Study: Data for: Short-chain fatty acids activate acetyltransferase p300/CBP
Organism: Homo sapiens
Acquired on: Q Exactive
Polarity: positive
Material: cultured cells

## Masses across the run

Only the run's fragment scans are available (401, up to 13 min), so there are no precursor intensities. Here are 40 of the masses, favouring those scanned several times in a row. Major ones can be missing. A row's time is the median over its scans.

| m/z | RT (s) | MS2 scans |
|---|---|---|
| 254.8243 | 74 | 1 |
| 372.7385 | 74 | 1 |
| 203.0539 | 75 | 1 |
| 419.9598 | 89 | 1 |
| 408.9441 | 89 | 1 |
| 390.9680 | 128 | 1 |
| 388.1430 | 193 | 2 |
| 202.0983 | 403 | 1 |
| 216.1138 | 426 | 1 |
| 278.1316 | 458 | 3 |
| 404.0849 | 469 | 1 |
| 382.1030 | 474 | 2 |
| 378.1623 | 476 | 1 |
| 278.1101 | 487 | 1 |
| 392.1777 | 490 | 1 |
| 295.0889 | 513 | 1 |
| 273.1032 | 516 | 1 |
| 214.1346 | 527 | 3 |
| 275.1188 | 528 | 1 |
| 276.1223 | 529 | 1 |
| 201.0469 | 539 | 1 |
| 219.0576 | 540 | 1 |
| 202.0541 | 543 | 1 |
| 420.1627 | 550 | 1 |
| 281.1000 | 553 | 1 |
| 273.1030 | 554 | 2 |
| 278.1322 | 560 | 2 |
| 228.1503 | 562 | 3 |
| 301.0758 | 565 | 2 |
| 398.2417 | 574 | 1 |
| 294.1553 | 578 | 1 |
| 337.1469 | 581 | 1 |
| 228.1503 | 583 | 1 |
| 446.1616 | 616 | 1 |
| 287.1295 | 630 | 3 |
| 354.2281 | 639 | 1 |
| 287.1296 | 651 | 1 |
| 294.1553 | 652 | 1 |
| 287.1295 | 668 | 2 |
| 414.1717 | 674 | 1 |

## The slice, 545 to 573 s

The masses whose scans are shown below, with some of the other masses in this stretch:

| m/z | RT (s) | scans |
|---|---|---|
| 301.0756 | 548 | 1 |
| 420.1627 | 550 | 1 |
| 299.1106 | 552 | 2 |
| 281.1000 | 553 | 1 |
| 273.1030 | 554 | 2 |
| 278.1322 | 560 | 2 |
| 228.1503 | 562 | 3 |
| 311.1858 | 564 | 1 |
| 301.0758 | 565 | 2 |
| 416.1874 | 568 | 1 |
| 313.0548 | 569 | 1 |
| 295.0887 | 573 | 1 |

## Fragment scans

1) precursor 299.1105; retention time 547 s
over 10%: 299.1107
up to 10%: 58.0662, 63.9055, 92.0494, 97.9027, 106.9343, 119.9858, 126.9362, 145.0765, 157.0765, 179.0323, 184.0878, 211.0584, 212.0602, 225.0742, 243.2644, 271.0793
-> Ion formula probably C12H20NaO7+.

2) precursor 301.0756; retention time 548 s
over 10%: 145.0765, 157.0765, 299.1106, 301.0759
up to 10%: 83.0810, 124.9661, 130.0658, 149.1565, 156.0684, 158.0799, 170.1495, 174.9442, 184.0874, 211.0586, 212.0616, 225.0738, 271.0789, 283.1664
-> Ion formula probably C18H15NaOP+. Another ion of the same compound would help confirm this.

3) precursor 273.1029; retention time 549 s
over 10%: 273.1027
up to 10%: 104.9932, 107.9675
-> Composition C18H13N2O+; not identified further. This scan alone may not settle the call.

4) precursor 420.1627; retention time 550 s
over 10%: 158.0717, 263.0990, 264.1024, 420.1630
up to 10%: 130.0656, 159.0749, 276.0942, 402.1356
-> By mass alone: 158.0717 C9H8N3+. Formula candidates: C17H30N3O5S2+, score 0.22; C20H27ClN5OS+, score 0.09.

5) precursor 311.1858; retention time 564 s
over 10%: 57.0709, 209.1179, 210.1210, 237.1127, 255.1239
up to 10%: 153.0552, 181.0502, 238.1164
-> Likely formula C17H26O5 ([M+H]+, ion C17H27O5+).
Peak assignments: 57.0709 C4H9+ | 181.0502 C9H9O4+ | 209.1179 C12H17O3+ | 237.1127 C13H17O4+ (C4H10O lost) | 255.1239 C13H19O5+ (C4H8 lost)

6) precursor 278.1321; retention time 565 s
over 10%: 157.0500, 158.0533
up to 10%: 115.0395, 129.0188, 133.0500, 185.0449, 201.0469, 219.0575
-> Likely Triethyl citrate, CCOC(=O)CC(O)(CC(=O)OCC)C(=O)OCC (C12H20O7, [M+H]+). The selected precursor is its M+1 isotope peak.

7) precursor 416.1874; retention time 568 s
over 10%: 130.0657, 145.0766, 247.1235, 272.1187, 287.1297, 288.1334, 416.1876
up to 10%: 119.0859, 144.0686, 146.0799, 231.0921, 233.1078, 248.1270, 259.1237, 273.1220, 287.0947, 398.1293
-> By mass alone: 145.0766 C9H9N2+, 130.0657 C9H8N+. Often a marker: 130.0657 (indole methylene); isomers are possible.

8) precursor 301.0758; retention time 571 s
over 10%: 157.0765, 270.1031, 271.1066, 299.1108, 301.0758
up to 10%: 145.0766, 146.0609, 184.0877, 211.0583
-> Ion formula probably C18H15NaOP+. Another ion of the same compound would help confirm this.

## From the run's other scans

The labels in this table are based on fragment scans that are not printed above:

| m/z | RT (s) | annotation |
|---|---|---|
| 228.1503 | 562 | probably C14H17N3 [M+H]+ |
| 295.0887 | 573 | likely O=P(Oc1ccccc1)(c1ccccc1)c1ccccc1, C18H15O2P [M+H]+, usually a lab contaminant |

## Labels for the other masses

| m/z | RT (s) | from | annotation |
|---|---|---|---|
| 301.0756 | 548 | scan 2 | tentatively C18H15NaOP+ |
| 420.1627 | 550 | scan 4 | unlabelled |
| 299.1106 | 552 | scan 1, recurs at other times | tentatively C12H20NaO7+ (perhaps background, or a peak's tail) |
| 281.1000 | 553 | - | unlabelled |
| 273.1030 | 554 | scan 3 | probably C18H13N2O+ |
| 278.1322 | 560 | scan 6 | perhaps an isotope peak of C12H21O7+ |
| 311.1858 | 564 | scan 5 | probably C17H26O5 [M+H]+ |
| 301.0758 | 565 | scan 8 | tentatively C18H15NaOP+ |
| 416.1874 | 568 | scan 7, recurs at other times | unlabelled (perhaps background, or a peak's tail) |
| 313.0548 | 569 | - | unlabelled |